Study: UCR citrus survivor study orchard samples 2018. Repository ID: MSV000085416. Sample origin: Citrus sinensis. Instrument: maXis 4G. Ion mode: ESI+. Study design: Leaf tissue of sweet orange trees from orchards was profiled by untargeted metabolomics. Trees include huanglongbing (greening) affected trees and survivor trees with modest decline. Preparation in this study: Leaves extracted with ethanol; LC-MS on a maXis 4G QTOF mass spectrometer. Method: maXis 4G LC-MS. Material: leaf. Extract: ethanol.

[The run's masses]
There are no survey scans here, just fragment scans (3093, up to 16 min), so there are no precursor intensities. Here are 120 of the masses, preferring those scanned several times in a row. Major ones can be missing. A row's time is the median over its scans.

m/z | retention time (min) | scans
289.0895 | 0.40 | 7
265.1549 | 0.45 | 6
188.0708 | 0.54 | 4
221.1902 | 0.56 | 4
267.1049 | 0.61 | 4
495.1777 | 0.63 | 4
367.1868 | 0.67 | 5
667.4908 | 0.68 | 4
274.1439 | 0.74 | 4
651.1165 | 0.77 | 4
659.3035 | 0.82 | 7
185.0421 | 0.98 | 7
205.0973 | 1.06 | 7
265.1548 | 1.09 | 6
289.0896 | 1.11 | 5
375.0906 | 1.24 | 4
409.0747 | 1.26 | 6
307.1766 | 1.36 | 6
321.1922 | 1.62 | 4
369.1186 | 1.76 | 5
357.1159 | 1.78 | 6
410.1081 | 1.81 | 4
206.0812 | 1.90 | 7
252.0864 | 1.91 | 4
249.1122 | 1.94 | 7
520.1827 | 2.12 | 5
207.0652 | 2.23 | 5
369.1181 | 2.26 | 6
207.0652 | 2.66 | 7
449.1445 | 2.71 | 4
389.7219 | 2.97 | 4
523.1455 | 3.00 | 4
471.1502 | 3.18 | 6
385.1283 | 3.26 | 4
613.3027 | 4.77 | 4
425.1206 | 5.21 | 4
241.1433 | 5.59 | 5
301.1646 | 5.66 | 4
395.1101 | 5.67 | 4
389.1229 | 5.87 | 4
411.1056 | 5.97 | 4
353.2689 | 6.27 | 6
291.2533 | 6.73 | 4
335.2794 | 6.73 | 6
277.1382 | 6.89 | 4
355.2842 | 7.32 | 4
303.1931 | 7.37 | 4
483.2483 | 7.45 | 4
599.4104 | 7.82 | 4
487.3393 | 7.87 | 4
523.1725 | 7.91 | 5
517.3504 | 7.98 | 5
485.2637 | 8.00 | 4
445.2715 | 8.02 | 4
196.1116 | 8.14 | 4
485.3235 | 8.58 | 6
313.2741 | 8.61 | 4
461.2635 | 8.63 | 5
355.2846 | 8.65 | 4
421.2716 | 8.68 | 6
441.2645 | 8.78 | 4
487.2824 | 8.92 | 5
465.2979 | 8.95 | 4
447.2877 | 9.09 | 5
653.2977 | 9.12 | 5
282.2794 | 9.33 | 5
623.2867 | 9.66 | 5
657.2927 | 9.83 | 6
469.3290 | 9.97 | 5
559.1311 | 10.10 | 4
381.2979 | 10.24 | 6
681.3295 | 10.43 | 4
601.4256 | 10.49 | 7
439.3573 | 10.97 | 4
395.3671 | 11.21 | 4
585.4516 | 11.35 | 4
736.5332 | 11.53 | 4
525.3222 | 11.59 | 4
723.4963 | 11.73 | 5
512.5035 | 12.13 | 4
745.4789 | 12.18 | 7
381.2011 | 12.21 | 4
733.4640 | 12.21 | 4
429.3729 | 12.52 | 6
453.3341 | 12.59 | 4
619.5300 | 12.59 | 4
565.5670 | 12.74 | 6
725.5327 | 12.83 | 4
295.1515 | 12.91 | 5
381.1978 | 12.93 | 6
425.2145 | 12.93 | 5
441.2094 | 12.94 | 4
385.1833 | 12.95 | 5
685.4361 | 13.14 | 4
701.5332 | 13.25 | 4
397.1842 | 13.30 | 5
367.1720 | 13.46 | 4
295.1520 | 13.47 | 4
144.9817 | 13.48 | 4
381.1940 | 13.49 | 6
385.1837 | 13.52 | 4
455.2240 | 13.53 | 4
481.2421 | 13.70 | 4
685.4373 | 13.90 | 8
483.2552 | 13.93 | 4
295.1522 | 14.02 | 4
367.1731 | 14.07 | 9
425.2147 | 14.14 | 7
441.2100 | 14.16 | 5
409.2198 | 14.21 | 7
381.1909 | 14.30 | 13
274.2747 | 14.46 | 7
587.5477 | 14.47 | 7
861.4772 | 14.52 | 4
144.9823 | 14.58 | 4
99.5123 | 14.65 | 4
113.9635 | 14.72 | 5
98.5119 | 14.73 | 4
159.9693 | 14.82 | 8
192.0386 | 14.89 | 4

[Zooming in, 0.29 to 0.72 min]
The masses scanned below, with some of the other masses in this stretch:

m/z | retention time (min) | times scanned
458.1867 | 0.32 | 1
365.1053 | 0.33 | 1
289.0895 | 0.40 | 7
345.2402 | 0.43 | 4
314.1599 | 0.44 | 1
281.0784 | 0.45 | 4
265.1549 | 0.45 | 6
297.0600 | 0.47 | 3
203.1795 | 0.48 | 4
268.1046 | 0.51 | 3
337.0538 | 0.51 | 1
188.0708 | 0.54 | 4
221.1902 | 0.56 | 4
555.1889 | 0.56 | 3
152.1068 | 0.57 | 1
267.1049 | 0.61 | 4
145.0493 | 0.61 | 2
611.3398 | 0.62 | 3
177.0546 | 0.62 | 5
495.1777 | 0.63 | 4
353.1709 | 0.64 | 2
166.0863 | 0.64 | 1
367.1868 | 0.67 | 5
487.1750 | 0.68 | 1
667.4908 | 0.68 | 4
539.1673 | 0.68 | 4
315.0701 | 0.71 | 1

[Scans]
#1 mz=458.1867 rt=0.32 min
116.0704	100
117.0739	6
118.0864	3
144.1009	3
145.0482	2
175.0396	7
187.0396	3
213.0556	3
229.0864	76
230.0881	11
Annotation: Best ion formula, uncertain: C17H32NO13+.
Assigned peaks:
116.0704: C5H10NO2+
175.0396: C10H7O3+
229.0864: C14H13O3+
Ranked candidates for C17H31NO13 [M+H]+:
CC(C)(OCC1OC(OC2OC(CO)C(O)C(O)C2O)C(O)C(O)C1O)C(N)C(=O)O: 0.28
O=CN(CCOC1OC(CO)C(O)C(O)C1O)CCOC1OC(CO)C(O)C(O)C1O: 0.04
not listed: 0.68

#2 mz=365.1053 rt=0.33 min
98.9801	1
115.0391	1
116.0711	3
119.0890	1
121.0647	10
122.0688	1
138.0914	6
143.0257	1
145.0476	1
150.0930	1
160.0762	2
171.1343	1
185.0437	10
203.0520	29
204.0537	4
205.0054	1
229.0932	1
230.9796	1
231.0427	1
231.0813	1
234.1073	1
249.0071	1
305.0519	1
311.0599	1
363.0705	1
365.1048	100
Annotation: Ion C12H22NaO11+, likely [M+Na]+ of C12H22O11; structure open.
Assigned peaks:
121.0647: C8H9O+
145.0476: C4H10NaO4+
185.0437: C8H9O5+
203.0520: C6H12NaO6+ loss of C6H10O5
365.1048: precursor

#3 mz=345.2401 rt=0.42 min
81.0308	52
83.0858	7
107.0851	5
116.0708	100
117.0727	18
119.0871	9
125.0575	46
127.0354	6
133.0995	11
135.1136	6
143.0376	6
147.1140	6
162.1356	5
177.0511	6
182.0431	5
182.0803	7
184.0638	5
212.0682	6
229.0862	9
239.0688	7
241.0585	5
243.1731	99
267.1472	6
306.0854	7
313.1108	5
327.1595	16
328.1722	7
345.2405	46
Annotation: Best ion formula, uncertain: C20H34NaO3+. A better scan would help confirm this.
Assigned peaks:
81.0308: C3H6NaO+
83.0858: C6H11+
107.0851: C8H11+
125.0575: C5H10NaO2+
177.0511: C8H10NaO3+ loss of C12H24
243.1731: C17H23O+
345.2405: precursor

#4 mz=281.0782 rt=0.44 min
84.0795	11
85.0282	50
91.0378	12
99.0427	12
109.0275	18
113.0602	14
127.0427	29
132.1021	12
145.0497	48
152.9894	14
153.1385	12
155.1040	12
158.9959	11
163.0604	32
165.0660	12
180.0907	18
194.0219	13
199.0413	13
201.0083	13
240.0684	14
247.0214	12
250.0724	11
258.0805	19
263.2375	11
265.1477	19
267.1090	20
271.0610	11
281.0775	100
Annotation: Low-mass fragments fit 145.0497 C6H9O4+, 113.0602 C6H9O2+, 85.0282 C4H5O2+. No confident formula. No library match.

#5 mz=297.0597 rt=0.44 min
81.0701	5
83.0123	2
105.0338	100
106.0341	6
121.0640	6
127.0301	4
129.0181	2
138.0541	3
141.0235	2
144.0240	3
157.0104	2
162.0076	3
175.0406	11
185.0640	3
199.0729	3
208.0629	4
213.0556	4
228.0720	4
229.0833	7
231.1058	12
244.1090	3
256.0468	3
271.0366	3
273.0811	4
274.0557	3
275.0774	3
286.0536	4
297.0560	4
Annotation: Best ion formula, uncertain: C13H13O8+. A better scan would help confirm this.
Assigned peaks:
81.0701: C6H9+
105.0338: C7H5O+ loss of C6H8O7
121.0640: C8H9O+ loss of C5H4O7

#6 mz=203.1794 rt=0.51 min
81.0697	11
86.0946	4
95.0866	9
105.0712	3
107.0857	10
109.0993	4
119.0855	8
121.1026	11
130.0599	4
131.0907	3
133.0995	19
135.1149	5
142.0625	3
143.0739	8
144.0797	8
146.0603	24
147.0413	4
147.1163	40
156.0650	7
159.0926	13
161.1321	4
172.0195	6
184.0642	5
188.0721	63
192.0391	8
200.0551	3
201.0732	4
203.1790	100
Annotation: Composition C15H23+; not identified further.

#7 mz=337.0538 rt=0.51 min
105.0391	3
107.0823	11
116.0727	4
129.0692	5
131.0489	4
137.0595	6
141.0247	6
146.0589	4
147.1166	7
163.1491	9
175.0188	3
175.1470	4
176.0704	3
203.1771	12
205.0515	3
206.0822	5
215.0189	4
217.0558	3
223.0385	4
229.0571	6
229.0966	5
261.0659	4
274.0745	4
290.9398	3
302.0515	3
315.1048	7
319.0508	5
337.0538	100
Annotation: Low-mass fragments fit 129.0692 C10H9+. No confident formula. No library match.

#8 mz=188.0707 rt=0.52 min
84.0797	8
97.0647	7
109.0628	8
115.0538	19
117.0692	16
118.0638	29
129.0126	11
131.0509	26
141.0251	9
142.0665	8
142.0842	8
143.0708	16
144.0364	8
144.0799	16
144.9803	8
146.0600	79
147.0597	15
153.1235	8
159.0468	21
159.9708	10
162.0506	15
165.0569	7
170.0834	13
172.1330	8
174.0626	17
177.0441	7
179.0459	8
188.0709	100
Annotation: Composition C11H10NO2+; not identified further.

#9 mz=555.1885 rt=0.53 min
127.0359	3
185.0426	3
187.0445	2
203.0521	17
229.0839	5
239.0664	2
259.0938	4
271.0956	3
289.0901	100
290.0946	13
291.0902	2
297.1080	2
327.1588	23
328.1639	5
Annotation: Best ion formula, uncertain: C20H36NaO16+.
Assigned peaks:
203.0521: C6H12NaO6+
289.0901: C10H18NaO8+

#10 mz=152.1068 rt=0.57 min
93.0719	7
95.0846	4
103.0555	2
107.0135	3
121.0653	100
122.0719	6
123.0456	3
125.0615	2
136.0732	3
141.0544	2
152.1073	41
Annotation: Composition C9H14NO+; not identified further. A better scan would help confirm this.
Assigned peaks:
121.0653: C8H9O+ loss of CH5N
152.1073: precursor

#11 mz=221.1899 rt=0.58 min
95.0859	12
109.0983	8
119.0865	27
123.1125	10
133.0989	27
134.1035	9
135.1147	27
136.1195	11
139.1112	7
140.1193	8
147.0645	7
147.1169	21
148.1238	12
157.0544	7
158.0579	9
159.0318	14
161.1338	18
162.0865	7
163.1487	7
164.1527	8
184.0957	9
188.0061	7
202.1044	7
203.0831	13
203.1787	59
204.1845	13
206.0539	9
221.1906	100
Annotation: Composition C15H25O+; not identified further.

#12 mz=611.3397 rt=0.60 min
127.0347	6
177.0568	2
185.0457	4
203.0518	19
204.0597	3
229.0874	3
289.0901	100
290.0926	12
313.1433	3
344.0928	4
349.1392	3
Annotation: Best ion formula, uncertain: C30H52NaO11+.
Assigned peaks:
203.0518: C6H12NaO6+
289.0901: C10H18NaO8+

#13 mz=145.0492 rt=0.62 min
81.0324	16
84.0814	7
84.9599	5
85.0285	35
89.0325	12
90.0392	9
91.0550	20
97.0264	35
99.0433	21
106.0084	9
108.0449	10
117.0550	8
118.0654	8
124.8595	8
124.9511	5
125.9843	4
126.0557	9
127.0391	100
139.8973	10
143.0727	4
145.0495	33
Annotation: Composition C6H9O4+; not identified further. A better scan would help confirm this.
Assigned peaks:
81.0324: C5H5O+ loss of CH2O2 + H2O
85.0285: C4H5O2+ loss of C2H4O2
99.0433: C5H7O2+ loss of CH2O2
117.0550: C5H9O3+ loss of CO
127.0391: C6H7O3+ loss of H2O
145.0495: precursor

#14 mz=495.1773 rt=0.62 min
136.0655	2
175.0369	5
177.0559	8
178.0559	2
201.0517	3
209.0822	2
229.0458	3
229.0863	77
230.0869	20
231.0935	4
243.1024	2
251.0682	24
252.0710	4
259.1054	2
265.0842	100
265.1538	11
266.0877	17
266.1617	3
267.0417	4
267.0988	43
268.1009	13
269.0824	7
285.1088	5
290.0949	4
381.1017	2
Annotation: Best ion formula, uncertain: C29H28NaO6+.
Assigned peaks:
175.0369: C8H8NaO3+
229.0863: C14H13O3+
251.0682: C14H12NaO3+
265.0842: C15H14NaO3+
267.0988: C15H16NaO3+
285.1088: C15H18NaO4+

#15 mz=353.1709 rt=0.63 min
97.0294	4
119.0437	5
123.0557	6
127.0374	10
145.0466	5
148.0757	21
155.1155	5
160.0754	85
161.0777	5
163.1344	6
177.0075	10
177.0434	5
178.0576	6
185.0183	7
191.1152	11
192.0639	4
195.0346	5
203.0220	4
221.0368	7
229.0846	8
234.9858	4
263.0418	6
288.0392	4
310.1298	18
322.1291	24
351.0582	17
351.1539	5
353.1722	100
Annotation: [M+H]+ of C17H24N2O6; a weak lead is CNCCc1c[nH]c2ccc(OC3OC(CO)C(O)C(O)C3O)cc12 or something close to it.
Assigned peaks:
123.0557: C6H7N2O+
148.0757: C9H10NO+
160.0754: C10H10NO+ loss of C7H15NO5
185.0183: C6H5N2O5+ loss of C11H20O
322.1291: C16H20NO6+ loss of CH5N
353.1722: precursor

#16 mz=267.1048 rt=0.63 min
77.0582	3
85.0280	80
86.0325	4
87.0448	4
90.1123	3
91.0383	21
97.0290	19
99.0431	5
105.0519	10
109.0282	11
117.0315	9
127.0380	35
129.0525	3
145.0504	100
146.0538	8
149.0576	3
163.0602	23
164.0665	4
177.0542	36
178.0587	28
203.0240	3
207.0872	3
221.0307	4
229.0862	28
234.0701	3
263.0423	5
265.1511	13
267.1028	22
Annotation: Low-mass fragments fit 109.0282 C6H5O2+, 91.0383 C3H7O3+, 85.0280 C4H5O2+. No confident formula. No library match.

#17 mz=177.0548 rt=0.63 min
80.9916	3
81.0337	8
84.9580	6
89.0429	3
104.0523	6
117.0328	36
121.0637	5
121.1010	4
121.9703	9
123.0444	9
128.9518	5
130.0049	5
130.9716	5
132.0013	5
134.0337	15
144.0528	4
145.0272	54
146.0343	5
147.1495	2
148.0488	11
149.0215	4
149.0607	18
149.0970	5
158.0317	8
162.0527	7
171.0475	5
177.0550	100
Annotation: Ion C10H9O3+, likely [M+H]+ of C10H8O3; structure open.

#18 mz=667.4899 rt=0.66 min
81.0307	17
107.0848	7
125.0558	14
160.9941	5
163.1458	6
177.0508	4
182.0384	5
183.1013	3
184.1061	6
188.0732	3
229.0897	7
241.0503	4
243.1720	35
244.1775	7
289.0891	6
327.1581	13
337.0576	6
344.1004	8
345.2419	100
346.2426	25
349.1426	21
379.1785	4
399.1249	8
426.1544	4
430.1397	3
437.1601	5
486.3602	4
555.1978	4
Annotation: Best ion formula, uncertain: C40H68NaO6+.
Assigned peaks:
81.0307: C3H6NaO+
107.0848: C8H11+
243.1720: C15H24NaO+
327.1581: C20H23O4+
345.2419: C22H33O3+

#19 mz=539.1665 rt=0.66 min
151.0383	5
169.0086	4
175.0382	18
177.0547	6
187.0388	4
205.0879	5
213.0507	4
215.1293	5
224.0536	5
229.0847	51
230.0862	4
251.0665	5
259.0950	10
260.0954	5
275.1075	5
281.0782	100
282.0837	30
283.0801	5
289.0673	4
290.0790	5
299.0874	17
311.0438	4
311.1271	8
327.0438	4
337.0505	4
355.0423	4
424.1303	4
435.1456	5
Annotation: Composition C30H28NaO8+; not identified further. A better scan would help confirm this.
Assigned peaks:
151.0383: C8H7O3+
175.0382: C10H7O3+
177.0547: C10H9O3+
187.0388: C11H7O3+
281.0782: C15H14NaO4+
311.1271: C19H19O4+

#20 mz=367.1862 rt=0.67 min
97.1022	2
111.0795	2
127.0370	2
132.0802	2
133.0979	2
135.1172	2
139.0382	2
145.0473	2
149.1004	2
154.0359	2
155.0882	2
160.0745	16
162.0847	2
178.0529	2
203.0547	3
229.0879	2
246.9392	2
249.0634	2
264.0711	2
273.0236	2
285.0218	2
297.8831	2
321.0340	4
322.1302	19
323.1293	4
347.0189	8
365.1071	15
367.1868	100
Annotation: Composition C18H27N2O6+; not identified further. A better scan would help confirm this.

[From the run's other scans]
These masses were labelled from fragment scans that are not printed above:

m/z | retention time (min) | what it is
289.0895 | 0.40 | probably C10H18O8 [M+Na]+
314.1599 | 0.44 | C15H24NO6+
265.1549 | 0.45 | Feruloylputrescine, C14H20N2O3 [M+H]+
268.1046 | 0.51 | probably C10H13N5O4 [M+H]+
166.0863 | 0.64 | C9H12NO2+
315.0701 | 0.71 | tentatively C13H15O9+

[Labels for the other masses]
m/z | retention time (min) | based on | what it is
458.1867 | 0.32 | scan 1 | tentatively C17H32NO13+
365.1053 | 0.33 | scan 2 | probably C12H22O11 [M+Na]+
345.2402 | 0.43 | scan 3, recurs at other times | tentatively C20H34NaO3+ (perhaps background, or a peak's tail)
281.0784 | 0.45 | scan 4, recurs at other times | unknown (perhaps background, or a peak's tail)
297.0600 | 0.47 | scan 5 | tentatively C13H13O8+
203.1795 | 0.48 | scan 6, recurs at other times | probably C15H23+ (perhaps background, or a peak's tail)
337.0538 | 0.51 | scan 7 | unknown
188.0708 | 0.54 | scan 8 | probably C11H10NO2+
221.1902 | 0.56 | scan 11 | probably C15H25O+
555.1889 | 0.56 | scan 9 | tentatively C20H36NaO16+
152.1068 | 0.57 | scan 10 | probably C9H14NO+
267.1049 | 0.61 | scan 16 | unknown
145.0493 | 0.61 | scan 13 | probably C6H9O4+
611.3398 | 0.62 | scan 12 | tentatively C30H52NaO11+
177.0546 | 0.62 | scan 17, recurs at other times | probably C10H8O3 [M+H]+ (perhaps background, or a peak's tail)
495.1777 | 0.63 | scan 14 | tentatively C29H28NaO6+
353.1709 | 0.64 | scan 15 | tentatively CNCCc1c[nH]c2ccc(OC3OC(CO)C(O)C(O)C3O)cc12 or an isomer, C17H24N2O6 [M+H]+
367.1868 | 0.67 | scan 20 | probably C18H27N2O6+
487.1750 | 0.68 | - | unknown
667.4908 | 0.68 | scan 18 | tentatively C40H68NaO6+
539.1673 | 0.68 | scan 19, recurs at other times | probably C30H28NaO8+ (perhaps background, or a peak's tail)